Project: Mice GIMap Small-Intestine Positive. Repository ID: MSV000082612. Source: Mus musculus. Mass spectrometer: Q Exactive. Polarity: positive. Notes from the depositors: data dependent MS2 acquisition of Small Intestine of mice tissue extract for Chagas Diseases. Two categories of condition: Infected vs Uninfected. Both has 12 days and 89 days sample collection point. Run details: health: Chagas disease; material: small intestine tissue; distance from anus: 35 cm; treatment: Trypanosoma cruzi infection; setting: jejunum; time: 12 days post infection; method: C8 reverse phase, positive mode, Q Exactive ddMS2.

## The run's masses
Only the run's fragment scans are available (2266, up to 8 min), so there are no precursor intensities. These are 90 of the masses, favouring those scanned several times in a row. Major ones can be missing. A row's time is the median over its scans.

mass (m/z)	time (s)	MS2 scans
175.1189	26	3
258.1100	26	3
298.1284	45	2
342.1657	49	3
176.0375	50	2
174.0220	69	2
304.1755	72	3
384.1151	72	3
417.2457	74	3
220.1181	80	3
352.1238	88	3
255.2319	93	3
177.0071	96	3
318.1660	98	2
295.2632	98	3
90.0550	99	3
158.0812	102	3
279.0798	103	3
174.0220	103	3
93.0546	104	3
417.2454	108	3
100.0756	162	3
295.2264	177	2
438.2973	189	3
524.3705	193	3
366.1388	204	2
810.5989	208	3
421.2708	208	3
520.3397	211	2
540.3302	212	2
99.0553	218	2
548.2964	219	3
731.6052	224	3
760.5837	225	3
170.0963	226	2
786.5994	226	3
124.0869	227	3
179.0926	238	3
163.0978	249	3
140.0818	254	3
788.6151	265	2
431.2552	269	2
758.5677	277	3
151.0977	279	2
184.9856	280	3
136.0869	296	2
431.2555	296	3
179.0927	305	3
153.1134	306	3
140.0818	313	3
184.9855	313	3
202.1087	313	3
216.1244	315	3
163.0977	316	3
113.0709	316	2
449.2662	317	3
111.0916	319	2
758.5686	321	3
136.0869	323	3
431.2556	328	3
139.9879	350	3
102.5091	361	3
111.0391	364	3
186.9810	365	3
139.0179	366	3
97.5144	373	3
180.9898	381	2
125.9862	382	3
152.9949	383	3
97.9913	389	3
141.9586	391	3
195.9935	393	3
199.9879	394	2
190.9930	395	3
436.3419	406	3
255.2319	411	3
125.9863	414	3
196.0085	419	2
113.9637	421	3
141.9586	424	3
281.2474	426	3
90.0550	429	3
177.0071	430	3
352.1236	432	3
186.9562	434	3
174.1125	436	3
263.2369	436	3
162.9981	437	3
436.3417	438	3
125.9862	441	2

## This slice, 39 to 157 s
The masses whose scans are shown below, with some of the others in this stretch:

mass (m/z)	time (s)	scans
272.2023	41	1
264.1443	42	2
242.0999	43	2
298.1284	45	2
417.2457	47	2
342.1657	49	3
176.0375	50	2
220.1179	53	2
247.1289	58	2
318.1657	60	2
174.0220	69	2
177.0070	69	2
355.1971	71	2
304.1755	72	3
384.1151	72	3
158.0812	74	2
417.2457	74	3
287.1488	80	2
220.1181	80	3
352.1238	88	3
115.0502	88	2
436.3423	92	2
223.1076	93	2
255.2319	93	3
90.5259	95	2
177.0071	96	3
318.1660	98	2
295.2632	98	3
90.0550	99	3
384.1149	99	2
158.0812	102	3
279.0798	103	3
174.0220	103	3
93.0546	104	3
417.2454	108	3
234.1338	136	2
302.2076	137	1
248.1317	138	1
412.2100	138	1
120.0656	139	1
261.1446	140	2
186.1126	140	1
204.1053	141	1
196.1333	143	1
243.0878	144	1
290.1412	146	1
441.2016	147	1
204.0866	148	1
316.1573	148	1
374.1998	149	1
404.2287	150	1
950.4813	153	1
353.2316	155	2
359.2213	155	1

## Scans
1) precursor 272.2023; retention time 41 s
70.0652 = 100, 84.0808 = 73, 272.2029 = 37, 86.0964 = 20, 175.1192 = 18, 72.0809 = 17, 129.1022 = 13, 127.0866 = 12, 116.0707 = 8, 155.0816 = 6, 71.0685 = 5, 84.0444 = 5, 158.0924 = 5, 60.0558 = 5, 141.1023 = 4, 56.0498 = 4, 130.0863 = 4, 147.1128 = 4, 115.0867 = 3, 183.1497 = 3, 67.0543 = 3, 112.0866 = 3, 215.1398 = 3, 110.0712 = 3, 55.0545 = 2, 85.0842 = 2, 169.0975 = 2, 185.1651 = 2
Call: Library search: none. No formula scored well. Low-mass fragments fit 86.0964 C5H12N+, 84.0808 C5H10N+, 84.0444 C4H6NO+, 72.0809 C4H10N+, 70.0652 C4H8N+. Possible markers: 86.0964 (leucine or isoleucine immonium), 84.0808 (lysine or pipecolate immonium), 70.0652 (proline immonium).

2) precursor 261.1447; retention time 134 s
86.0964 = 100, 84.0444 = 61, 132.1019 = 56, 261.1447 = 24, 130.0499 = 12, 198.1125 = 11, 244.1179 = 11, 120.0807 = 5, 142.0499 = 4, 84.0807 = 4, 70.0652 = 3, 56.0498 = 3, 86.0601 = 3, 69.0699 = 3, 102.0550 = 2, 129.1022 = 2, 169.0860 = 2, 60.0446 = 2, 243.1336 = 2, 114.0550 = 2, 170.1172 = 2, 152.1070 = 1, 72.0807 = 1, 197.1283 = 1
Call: gamma-Glutamylleucine, C11H20N2O5, [M+H]+, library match (level 2). SMILES CC(C)CC(N=C(O)CCC(N)C(=O)O)C(=O)O A positional isomer or stereoisomer could give the same spectrum. Belongs to Carboxylic acids and derivatives.
Peak formulas, by exact mass:
- 261.1447: C11H21N2O5+ precursor
- 244.1179: C11H18NO5+ (NH3 lost)
- 243.1336: C11H19N2O4+ (H2O lost)
- 198.1125: C10H16NO3+ (CH5NO2 lost)
- 170.1172: C9H16NO2+ (C2H5NO3 lost)
- 169.0860: C9H13O3+ (C2H8N2O2 lost)
- 152.1070: C9H14NO+ (C2H7NO4 lost)
- 142.0499: C6H8NO3+ (C5H13NO2 lost)
- 132.1019: C6H14NO2+ (C5H7NO3 lost)
- 130.0499: C5H8NO3+ (C6H13NO2 lost)
- 102.0550: C4H8NO2+ (C7H13NO3 lost)
- 86.0964: C5H12N+ (C6H9NO5 lost)
- 86.0601: C4H8NO+ (C7H13NO4 lost)
- 84.0444: C4H6NO+ (C7H15NO4 lost)
- 56.0498: C3H6N+

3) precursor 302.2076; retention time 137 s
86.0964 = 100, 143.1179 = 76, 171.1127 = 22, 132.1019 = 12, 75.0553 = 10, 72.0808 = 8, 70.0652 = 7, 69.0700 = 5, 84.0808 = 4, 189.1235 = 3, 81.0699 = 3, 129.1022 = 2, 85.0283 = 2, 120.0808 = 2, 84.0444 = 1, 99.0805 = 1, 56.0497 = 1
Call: Ion C14H28N3O4+, likely [M+H]+ of C14H27N3O4; structure open.
Possible structures for C14H27N3O4 [M+H]+ (probability):
- Gly-Ile-Ile, CCC(C)C(NC(=O)C(NC(=O)CN)C(C)CC)C(=O)O, p=0.17
- Gly-Leu-Ile, CCC(C)C(NC(=O)C(CC(C)C)NC(=O)CN)C(=O)O, p=0.05
- Gly-Ile-Leu, CCC(C)C(NC(=O)CN)C(=O)NC(CC(C)C)C(=O)O, p=0.04
- other, p=0.74
Peak formulas, by exact mass:
- 171.1127: C8H15N2O2+ (C6H13NO2 lost)
- 143.1179: C7H15N2O+ (C7H13NO3 lost)
- 132.1019: C6H14NO2+ (C8H14N2O2 lost)
- 86.0964: C5H12N+
- 84.0808: C5H10N+
- 75.0553: C2H7N2O+
- 72.0808: C4H10N+
- 70.0652: C4H8N+
- 69.0700: C5H9+

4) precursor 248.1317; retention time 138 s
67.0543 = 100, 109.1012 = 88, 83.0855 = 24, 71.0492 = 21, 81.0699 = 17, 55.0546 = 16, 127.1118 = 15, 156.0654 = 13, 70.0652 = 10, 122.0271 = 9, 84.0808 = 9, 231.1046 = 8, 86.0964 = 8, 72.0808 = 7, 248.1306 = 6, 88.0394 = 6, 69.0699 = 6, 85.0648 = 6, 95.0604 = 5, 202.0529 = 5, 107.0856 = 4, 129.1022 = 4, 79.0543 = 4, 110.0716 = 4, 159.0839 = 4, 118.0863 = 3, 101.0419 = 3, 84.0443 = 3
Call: Ion C11H22NO3S+, likely [M+H]+ of C11H21NO3S; structure open. Class: Carboxylic acids and derivatives.
Peak formulas, by exact mass:
- 248.1306: C11H22NO3S+ precursor
- 231.1046: C11H19O3S+ (NH3 lost)
- 156.0654: C7H10NO3+
- 127.1118: C8H15O+ (C3H7NO2S lost)
- 122.0271: C3H8NO2S+ (C8H14O lost)
- 109.1012: C8H13+ (C3H9NO3S lost)
- 88.0394: C3H6NO2+ (C8H16OS lost)
- 86.0964: C5H12N+ (C6H10O3S lost)
- 85.0648: C5H9O+ (C6H13NO2S lost)
- 84.0808: C5H10N+ (C6H12O3S lost)
- 83.0855: C6H11+ (C5H11NO3S lost)
- 81.0699: C6H9+ (C5H13NO3S lost)
- 72.0808: C4H10N+ (C7H12O3S lost)
- 71.0492: C4H7O+ (C7H15NO2S lost)
- 70.0652: C4H8N+ (C7H14O3S lost)
- 69.0699: C5H9+ (C6H13NO3S lost)
- 67.0543: C5H7+ (C6H15NO3S lost)
- 55.0546: C4H7+ (C7H15NO3S lost)

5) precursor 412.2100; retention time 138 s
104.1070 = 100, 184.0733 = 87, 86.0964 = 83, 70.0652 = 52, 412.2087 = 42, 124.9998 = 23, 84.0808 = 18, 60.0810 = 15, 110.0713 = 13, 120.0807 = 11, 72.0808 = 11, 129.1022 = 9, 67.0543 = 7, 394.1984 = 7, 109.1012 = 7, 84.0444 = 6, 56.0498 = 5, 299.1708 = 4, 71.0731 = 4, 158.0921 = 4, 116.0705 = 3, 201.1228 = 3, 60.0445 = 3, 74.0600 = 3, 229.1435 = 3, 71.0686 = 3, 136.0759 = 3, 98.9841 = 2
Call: Tentative composition C17H35NO8P+.
Peak formulas, by exact mass:
- 412.2087: C17H35NO8P+ precursor
- 394.1984: C17H33NO7P+ (H2O lost)
- 184.0733: C5H15NO4P+
- 124.9998: C2H6O4P+
- 120.0807: C8H10N+
- 109.1012: C8H13+
- 104.1070: C5H14NO+
- 86.0964: C5H12N+
- 84.0808: C5H10N+
- 84.0444: C4H6NO+
- 72.0808: C4H10N+
- 70.0652: C4H8N+
- 67.0543: C5H7+
- 60.0810: C3H10N+
- 56.0498: C3H6N+

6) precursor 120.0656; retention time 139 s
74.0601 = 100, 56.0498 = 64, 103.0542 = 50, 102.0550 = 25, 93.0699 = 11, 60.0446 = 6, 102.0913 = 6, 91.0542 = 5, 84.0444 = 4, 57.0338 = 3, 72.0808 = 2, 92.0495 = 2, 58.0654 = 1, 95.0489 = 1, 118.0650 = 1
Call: Ion C4H10NO3+, likely [M+H]+ of C4H9NO3; structure open. Class: Carboxylic acids and derivatives.
Peak formulas, by exact mass:
- 102.0550: C4H8NO2+ (H2O lost)
- 84.0444: C4H6NO+ (2 H2O lost)
- 74.0601: C3H8NO+ (CH2O2 lost)
- 60.0446: C2H6NO+ (C2H4O2 lost)
- 56.0498: C3H6N+ (CH2O2 + H2O lost)

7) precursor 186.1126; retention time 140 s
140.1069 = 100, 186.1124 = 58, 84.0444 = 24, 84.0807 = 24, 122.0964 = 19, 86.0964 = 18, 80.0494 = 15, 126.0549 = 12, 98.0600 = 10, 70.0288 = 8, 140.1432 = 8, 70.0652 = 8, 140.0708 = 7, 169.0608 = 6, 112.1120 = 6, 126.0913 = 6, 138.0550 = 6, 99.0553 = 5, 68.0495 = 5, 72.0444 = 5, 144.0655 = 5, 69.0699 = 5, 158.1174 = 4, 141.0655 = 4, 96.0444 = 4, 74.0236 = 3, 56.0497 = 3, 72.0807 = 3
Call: The ion is C9H16NO3+. Class: Carboxylic acids and derivatives.
Peak formulas, by exact mass:
- 186.1124: C9H16NO3+ precursor
- 158.1174: C8H16NO2+ (CO lost)
- 144.0655: C6H10NO3+ (C3H6 lost)
- 140.1069: C8H14NO+ (CH2O2 lost)
- 140.0708: C7H10NO2+ (C2H6O lost)
- 138.0550: C7H8NO2+
- 126.0913: C7H12NO+ (C2H4O2 lost)
- 126.0549: C6H8NO2+ (C3H8O lost)
- 122.0964: C8H12N+ (CH2O2 + H2O lost)
- 112.1120: C7H14N+ (C2H2O3 lost)
- 98.0600: C5H8NO+ (C4H8O2 lost)
- 86.0964: C5H12N+ (C4H4O3 lost)
- 84.0807: C5H10N+ (C4H6O3 lost)
- 84.0444: C4H6NO+ (C5H10O2 lost)
- 80.0494: C5H6N+ (C4H10O3 lost)
- 72.0444: C3H6NO+ (C6H10O2 lost)
- 70.0652: C4H8N+ (C5H8O3 lost)
- 70.0288: C3H4NO+ (C6H12O2 lost)
- 69.0699: C5H9+ (C4H7NO3 lost)
- 68.0495: C4H6N+ (C5H10O3 lost)

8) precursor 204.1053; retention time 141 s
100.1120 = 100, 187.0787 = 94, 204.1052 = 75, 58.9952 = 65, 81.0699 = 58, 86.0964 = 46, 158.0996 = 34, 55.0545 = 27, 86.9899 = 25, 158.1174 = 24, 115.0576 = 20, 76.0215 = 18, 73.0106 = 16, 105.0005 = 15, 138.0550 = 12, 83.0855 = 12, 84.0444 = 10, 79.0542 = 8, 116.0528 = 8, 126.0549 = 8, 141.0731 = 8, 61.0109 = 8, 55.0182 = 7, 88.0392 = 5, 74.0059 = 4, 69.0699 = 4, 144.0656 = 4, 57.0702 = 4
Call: The ion is C9H18NO2S+. Class: Carboxylic acids and derivatives.
Peak formulas, by exact mass:
- 204.1052: C9H18NO2S+ precursor
- 187.0787: C9H15O2S+ (NH3 lost)
- 158.1174: C8H16NO2+ (CH2S lost)
- 158.0996: C8H16NS+ (CH2O2 lost)
- 141.0731: C8H13S+ (CH5NO2 lost)
- 126.0549: C6H8NO2+
- 116.0528: C5H10NS+ (C4H8O2 lost)
- 115.0576: C6H11S+ (C3H7NO2 lost)
- 105.0005: C3H5O2S+ (C6H13N lost)
- 100.1120: C6H14N+ (C3H4O2S lost)
- 88.0392: C3H6NO2+ (C6H12S lost)
- 86.9899: C3H3OS+ (C6H15NO lost)
- 86.0964: C5H12N+ (C4H6O2S lost)
- 84.0444: C4H6NO+ (C5H12OS lost)
- 83.0855: C6H11+ (C3H7NO2S lost)
- 81.0699: C6H9+ (C3H9NO2S lost)
- 79.0542: C6H7+
- 76.0215: C2H6NS+ (C7H12O2 lost)
- 74.0059: C2H4NS+ (C7H14O2 lost)
- 73.0106: C3H5S+ (C6H13NO2 lost)
- 69.0699: C5H9+ (C4H9NO2S lost)
- 61.0109: C2H5S+ (C7H13NO2 lost)
- 58.9952: C2H3S+ (C7H15NO2 lost)
- 57.0702: C4H9+ (C5H9NO2S lost)
- 55.0545: C4H7+ (C5H11NO2S lost)
- 55.0182: C3H3O+ (C6H15NOS lost)

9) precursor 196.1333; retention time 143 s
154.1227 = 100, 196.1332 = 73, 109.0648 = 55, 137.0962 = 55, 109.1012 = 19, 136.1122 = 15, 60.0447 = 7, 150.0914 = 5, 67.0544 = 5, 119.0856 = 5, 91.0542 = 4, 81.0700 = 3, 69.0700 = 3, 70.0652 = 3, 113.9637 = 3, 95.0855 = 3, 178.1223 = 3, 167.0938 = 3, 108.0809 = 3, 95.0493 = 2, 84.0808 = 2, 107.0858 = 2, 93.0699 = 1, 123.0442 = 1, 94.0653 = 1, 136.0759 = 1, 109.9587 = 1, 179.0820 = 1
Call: The ion is C11H18NO2+.
Peak formulas, by exact mass:
- 196.1332: C11H18NO2+ precursor
- 154.1227: C9H16NO+ (C2H2O lost)
- 150.0914: C9H12NO+ (C2H6O lost)
- 137.0962: C9H13O+ (C2H5NO lost)
- 136.1122: C9H14N+ (C2H4O2 lost)
- 119.0856: C9H11+ (C2H7NO2 lost)
- 109.1012: C8H13+ (C3H5NO2 lost)
- 109.0648: C7H9O+ (C4H9NO lost)
- 67.0544: C5H7+ (C6H11NO2 lost)
- 60.0447: C2H6NO+ (C9H12O lost)

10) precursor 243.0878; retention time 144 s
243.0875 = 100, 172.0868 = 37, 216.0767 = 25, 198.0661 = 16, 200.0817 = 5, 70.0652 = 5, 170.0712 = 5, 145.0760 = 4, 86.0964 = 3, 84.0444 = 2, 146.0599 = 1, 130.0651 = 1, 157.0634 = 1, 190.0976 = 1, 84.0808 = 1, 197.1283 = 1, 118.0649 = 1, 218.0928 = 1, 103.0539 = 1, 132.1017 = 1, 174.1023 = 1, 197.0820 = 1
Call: lumichrome, C12H10N4O2, [M+H]+, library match (level 2). SMILES Cc1cc2nc3nc(O)nc(O)c3nc2cc1C. Class: Organoheterocyclic compounds > Pteridines and derivatives.
Peak formulas, by exact mass:
- 243.0875: C12H11N4O2+ precursor
- 216.0767: C11H10N3O2+ (HCN lost)
- 200.0817: C11H10N3O+ (HNCO lost)
- 198.0661: C11H8N3O+ (CH3NO lost)
- 172.0868: C10H10N3+ (C2HNO2 lost)
- 170.0712: C10H8N3+ (C2H3NO2 lost)
- 145.0760: C9H9N2+ (C3H2N2O2 lost)
- 130.0651: C9H8N+ (C3H3N3O2 lost)
- 118.0649: C8H8N+ (C4H3N3O2 lost)
- 103.0539: C8H7+ (C4H4N4O2 lost)

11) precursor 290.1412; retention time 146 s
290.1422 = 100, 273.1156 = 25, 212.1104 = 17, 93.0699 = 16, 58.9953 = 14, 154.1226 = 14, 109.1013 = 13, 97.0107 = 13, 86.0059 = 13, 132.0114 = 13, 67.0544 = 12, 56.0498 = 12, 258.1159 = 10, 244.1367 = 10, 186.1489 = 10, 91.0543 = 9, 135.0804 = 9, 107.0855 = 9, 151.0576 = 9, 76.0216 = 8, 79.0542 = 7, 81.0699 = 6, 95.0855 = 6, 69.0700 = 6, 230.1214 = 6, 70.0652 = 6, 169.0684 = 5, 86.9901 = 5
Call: Ion C13H24NO4S+, likely [M+H]+ of C13H23NO4S; structure open. Class: Carboxylic acids and derivatives.
Possible structures for C13H23NO4S [M+H]+ (probability):
- COC(=O)CCCCCCCC1NC(C(=O)O)CS1 (in silico), p=0.19
- other, p=0.81
Peak formulas, by exact mass:
- 290.1422: C13H24NO4S+ precursor
- 273.1156: C13H21O4S+ (NH3 lost)
- 258.1159: C12H20NO3S+ (CH4O lost)
- 244.1367: C12H22NO2S+ (CH2O2 lost)
- 230.1214: C11H20NO2S+ (C2H4O2 lost)
- 212.1104: C11H18NOS+ (C2H6O3 lost)
- 186.1489: C10H20NO2+ (C3H4O2S lost)
- 169.0684: C9H13OS+ (C4H11NO3 lost)
- 154.1226: C9H16NO+ (C4H8O3S lost)
- 151.0576: C9H11S+
- 135.0804: C9H11O+
- 132.0114: C4H6NO2S+ (C9H18O2 lost)
- 109.1013: C8H13+ (C5H11NO4S lost)
- 107.0855: C8H11+ (C5H13NO4S lost)
- 97.0107: C5H5S+ (C8H19NO4 lost)
- 95.0855: C7H11+ (C6H13NO4S lost)
- 93.0699: C7H9+ (C6H15NO4S lost)
- 91.0543: C7H7+
- 86.9901: C3H3OS+
- 86.0059: C3H4NS+
- 81.0699: C6H9+
- 79.0542: C6H7+
- 76.0216: C2H6NS+
- 70.0652: C4H8N+
- 69.0700: C5H9+
- 67.0544: C5H7+
- 58.9953: C2H3S+
- 56.0498: C3H6N+

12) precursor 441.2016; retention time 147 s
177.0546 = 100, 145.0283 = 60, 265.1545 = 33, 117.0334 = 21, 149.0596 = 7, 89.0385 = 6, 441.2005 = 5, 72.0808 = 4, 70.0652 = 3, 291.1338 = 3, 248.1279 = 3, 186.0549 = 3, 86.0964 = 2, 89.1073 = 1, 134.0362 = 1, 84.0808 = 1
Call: Tentative: Diferuloyl putrescine (C24H28N2O6, [M+H]+), COc1cc(C=CC(=O)NCCCCNC(=O)C=Cc2ccc(O)c(OC)c2)ccc1O, or a close isomer. Belongs to Phenols.
Peak formulas, by exact mass:
- 441.2005: C24H29N2O6+ precursor
- 291.1338: C15H19N2O4+ (C9H10O2 lost)
- 265.1545: C14H21N2O3+ (C10H8O3 lost)
- 248.1279: C14H18NO3+ (C10H11NO3 lost)
- 177.0546: C10H9O3+
- 149.0596: C9H9O2+
- 145.0283: C9H5O2+
- 117.0334: C8H5O+

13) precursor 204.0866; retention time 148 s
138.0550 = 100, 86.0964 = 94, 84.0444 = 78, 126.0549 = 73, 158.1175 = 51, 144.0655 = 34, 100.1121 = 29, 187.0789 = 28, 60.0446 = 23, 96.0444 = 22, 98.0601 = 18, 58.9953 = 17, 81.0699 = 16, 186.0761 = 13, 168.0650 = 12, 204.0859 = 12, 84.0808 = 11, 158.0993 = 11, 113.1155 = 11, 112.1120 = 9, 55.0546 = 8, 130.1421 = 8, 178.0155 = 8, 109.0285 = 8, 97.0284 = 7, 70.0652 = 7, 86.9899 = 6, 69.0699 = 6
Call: The ion is C8H14NO5+.
Possible structures for C8H15NO6 [M+H-H2O]+ (probability):
- N-acetylglucosamine, CC(=O)NC1C(O)OC(CO)C(O)C1O, p=0.11
- other, p=0.89
Peak formulas, by exact mass:
- 204.0859: C8H14NO5+ precursor
- 186.0761: C8H12NO4+ (H2O lost)
- 168.0650: C8H10NO3+ (2 H2O lost)
- 144.0655: C6H10NO3+ (C2H4O2 lost)
- 138.0550: C7H8NO2+
- 126.0549: C6H8NO2+ (C2H6O3 lost)
- 109.0285: C6H5O2+
- 98.0601: C5H8NO+ (C3H6O4 lost)
- 97.0284: C5H5O2+ (C3H9NO3 lost)
- 96.0444: C5H6NO+ (C3H8O4 lost)
- 86.0964: C5H12N+ (C3H2O5 lost)
- 84.0808: C5H10N+ (C3H4O5 lost)
- 84.0444: C4H6NO+ (C4H8O4 lost)
- 81.0699: C6H9+ (C2H5NO5 lost)
- 70.0652: C4H8N+ (C4H6O5 lost)
- 69.0699: C5H9+ (C3H5NO5 lost)
- 60.0446: C2H6NO+ (C6H8O4 lost)
- 55.0546: C4H7+ (C4H7NO5 lost)

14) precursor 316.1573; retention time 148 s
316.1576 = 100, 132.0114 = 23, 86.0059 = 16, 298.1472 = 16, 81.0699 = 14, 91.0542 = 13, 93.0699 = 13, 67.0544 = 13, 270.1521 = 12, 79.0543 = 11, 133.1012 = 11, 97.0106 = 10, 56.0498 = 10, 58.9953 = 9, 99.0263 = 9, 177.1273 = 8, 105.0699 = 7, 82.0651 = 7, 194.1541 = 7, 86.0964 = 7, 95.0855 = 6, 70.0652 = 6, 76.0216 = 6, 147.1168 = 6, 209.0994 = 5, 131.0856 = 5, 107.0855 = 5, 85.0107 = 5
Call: Ion C15H26NO4S+, likely [M+H]+ of C15H25NO4S; structure open. Class: Carboxylic acids and derivatives.
Possible structures for C15H25NO4S [M+H]+ (probability):
- O=C(O)CCCCCCC=CCCC1NC(C(=O)O)CS1 (in silico), p=0.11
- other, p=0.89
Peak formulas, by exact mass:
- 316.1576: C15H26NO4S+ precursor
- 298.1472: C15H24NO3S+ (H2O lost)
- 270.1521: C14H24NO2S+ (CH2O2 lost)
- 209.0994: C12H17OS+ (C3H9NO3 lost)
- 194.1541: C12H20NO+ (C3H6O3S lost)
- 177.1273: C12H17O+ (C3H9NO3S lost)
- 147.1168: C11H15+ (C4H11NO4S lost)
- 133.1012: C10H13+ (C5H13NO4S lost)
- 132.0114: C4H6NO2S+ (C11H20O2 lost)
- 131.0856: C10H11+
- 107.0855: C8H11+
- 105.0699: C8H9+
- 99.0263: C5H7S+
- 97.0106: C5H5S+
- 95.0855: C7H11+
- 93.0699: C7H9+
- 91.0542: C7H7+
- 86.0964: C5H12N+
- 86.0059: C3H4NS+
- 85.0107: C4H5S+
- 82.0651: C5H8N+
- 81.0699: C6H9+
- 79.0543: C6H7+
- 76.0216: C2H6NS+
- 70.0652: C4H8N+
- 67.0544: C5H7+
- 58.9953: C2H3S+
- 56.0498: C3H6N+

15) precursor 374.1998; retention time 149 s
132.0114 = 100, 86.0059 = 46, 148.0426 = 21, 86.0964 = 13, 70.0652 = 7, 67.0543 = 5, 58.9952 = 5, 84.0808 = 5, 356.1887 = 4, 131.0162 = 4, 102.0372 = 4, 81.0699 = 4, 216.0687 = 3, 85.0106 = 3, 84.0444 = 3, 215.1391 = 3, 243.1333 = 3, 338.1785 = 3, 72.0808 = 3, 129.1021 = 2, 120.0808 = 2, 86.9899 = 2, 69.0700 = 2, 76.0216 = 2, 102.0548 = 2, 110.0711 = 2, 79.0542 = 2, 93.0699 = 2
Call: Tentative composition C18H32NO5S+.
Peak formulas, by exact mass:
- 356.1887: C18H30NO4S+ (H2O lost)
- 148.0426: C5H10NO2S+
- 132.0114: C4H6NO2S+
- 131.0162: C5H7O2S+
- 102.0372: C4H8NS+
- 86.0964: C5H12N+
- 86.0059: C3H4NS+
- 84.0808: C5H10N+
- 70.0652: C4H8N+
- 67.0543: C5H7+
- 58.9952: C2H3S+

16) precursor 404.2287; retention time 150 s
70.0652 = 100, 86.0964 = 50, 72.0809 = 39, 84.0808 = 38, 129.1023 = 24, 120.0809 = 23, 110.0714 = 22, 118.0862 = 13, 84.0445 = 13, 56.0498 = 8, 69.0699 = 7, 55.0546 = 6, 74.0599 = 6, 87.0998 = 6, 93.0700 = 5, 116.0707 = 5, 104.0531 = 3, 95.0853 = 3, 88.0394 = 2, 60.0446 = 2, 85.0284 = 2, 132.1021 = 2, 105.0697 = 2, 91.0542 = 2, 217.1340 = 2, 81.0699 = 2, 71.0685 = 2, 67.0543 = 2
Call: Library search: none. Formula candidates: C20H30N5O4+ 0.30. Low-mass fragments fit 129.1023 C6H13N2O+, 120.0809 C8H10N+, 118.0862 C5H12NO2+, 110.0714 C5H8N3+, 93.0700 C7H9+, 86.0964 C5H12N+, 84.0808 C5H10N+, 84.0445 C4H6NO+, 74.0599 C3H8NO+, 72.0809 C4H10N+, 70.0652 C4H8N+, 69.0699 C5H9+, 56.0498 C3H6N+, 55.0546 C4H7+. Possible markers: 120.0809 (phenylalanine immonium), 110.0714 (histidine immonium), 86.0964 (leucine or isoleucine immonium).

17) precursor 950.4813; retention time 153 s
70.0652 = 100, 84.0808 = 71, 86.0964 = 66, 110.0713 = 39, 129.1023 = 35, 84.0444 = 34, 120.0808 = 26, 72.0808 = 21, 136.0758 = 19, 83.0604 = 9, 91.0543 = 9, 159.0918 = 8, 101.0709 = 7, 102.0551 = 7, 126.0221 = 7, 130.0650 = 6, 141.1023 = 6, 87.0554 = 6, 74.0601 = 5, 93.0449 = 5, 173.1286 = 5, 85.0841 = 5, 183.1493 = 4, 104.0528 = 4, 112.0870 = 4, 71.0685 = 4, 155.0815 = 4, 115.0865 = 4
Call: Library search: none. No formula scored well. Low-mass fragments fit 159.0918 C10H11N2+, 141.1023 C7H13N2O+, 136.0758 C8H10NO+, 130.0650 C9H8N+, 129.1023 C6H13N2O+, 120.0808 C8H10N+, 110.0713 C5H8N3+, 102.0551 C4H8NO2+, 101.0709 C4H9N2O+, 91.0543 C7H7+, 87.0554 C3H7N2O+, 86.0964 C5H12N+, 84.0808 C5H10N+, 84.0444 C4H6NO+, 83.0604 C4H7N2+, 74.0601 C3H8NO+, 72.0808 C4H10N+, 70.0652 C4H8N+. Possible markers: 136.0758 (tyrosine immonium), 120.0808 (phenylalanine immonium), 110.0713 (histidine immonium).

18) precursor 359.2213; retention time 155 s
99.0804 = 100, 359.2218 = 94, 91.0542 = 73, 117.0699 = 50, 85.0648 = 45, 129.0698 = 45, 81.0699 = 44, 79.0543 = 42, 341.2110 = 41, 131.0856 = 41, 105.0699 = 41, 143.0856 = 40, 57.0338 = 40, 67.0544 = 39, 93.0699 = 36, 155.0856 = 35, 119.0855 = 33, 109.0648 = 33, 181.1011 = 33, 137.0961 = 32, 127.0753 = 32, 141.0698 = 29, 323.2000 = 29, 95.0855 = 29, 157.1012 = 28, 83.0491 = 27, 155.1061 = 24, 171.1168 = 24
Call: Formula only (level 4): ion C22H31O4+; adduct uncertain.
Peak formulas, by exact mass:
- 359.2218: C22H31O4+ precursor
- 341.2110: C22H29O3+ (H2O lost)
- 323.2000: C22H27O2+ (2 H2O lost)
- 181.1011: C14H13+ (C8H18O4 lost)
- 171.1168: C13H15+ (C9H16O4 lost)
- 157.1012: C12H13+
- 155.1061: C9H15O2+
- 155.0856: C12H11+
- 143.0856: C11H11+
- 141.0698: C11H9+
- 137.0961: C9H13O+
- 131.0856: C10H11+
- 129.0698: C10H9+
- 127.0753: C7H11O2+
- 119.0855: C9H11+
- 117.0699: C9H9+
- 109.0648: C7H9O+
- 105.0699: C8H9+
- 99.0804: C6H11O+
- 95.0855: C7H11+
- 93.0699: C7H9+
- 91.0542: C7H7+
- 85.0648: C5H9O+
- 83.0491: C5H7O+
- 81.0699: C6H9+
- 79.0543: C6H7+
- 67.0544: C5H7+
- 57.0338: C3H5O+

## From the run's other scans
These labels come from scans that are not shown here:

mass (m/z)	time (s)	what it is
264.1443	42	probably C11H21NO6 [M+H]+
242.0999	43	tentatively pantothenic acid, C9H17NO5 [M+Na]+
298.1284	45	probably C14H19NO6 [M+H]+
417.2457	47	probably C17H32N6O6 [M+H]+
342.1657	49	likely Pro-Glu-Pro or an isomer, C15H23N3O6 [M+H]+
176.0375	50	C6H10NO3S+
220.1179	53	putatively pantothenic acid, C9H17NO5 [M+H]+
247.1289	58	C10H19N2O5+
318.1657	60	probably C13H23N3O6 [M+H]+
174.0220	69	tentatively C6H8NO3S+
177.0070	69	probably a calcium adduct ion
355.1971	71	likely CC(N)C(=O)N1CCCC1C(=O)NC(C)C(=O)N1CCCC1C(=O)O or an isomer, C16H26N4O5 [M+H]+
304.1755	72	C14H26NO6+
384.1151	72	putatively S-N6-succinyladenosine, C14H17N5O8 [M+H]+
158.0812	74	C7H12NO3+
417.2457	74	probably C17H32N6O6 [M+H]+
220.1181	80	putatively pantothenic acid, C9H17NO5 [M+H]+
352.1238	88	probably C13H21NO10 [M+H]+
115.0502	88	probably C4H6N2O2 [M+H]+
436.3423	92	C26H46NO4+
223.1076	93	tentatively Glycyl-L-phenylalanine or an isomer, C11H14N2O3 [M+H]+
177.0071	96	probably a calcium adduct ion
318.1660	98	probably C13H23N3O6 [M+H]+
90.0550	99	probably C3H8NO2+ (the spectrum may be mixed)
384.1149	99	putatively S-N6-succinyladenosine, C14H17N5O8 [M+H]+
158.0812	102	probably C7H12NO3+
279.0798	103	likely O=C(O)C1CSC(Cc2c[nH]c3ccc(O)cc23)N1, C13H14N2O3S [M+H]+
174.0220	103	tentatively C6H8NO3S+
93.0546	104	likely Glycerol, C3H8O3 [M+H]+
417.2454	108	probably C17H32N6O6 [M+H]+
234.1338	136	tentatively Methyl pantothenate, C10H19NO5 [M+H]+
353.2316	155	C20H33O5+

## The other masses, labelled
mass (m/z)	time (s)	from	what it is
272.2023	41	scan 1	not assigned
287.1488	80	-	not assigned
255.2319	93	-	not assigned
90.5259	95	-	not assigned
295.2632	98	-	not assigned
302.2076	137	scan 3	probably C14H27N3O4 [M+H]+
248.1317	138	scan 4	probably C11H21NO3S [M+H]+
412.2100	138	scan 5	tentatively C17H35NO8P+
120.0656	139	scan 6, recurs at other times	probably C4H9NO3 [M+H]+ (perhaps background, or a peak's tail)
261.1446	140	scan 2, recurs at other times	putatively gamma-Glutamylleucine or an isomer, C11H20N2O5 [M+H]+ (perhaps background, or a peak's tail)
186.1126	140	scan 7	C9H16NO3+
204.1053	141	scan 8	C9H18NO2S+
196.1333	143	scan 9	C11H18NO2+
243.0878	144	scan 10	putatively lumichrome, C12H10N4O2 [M+H]+
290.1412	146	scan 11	probably C13H23NO4S [M+H]+
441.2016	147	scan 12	tentatively Diferuloyl putrescine or an isomer, C24H28N2O6 [M+H]+
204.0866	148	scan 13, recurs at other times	C8H14NO5+ (perhaps background, or a peak's tail)
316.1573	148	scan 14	probably C15H25NO4S [M+H]+
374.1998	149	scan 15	tentatively C18H32NO5S+
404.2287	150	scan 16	not assigned
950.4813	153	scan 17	not assigned
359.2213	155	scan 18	C22H31O4+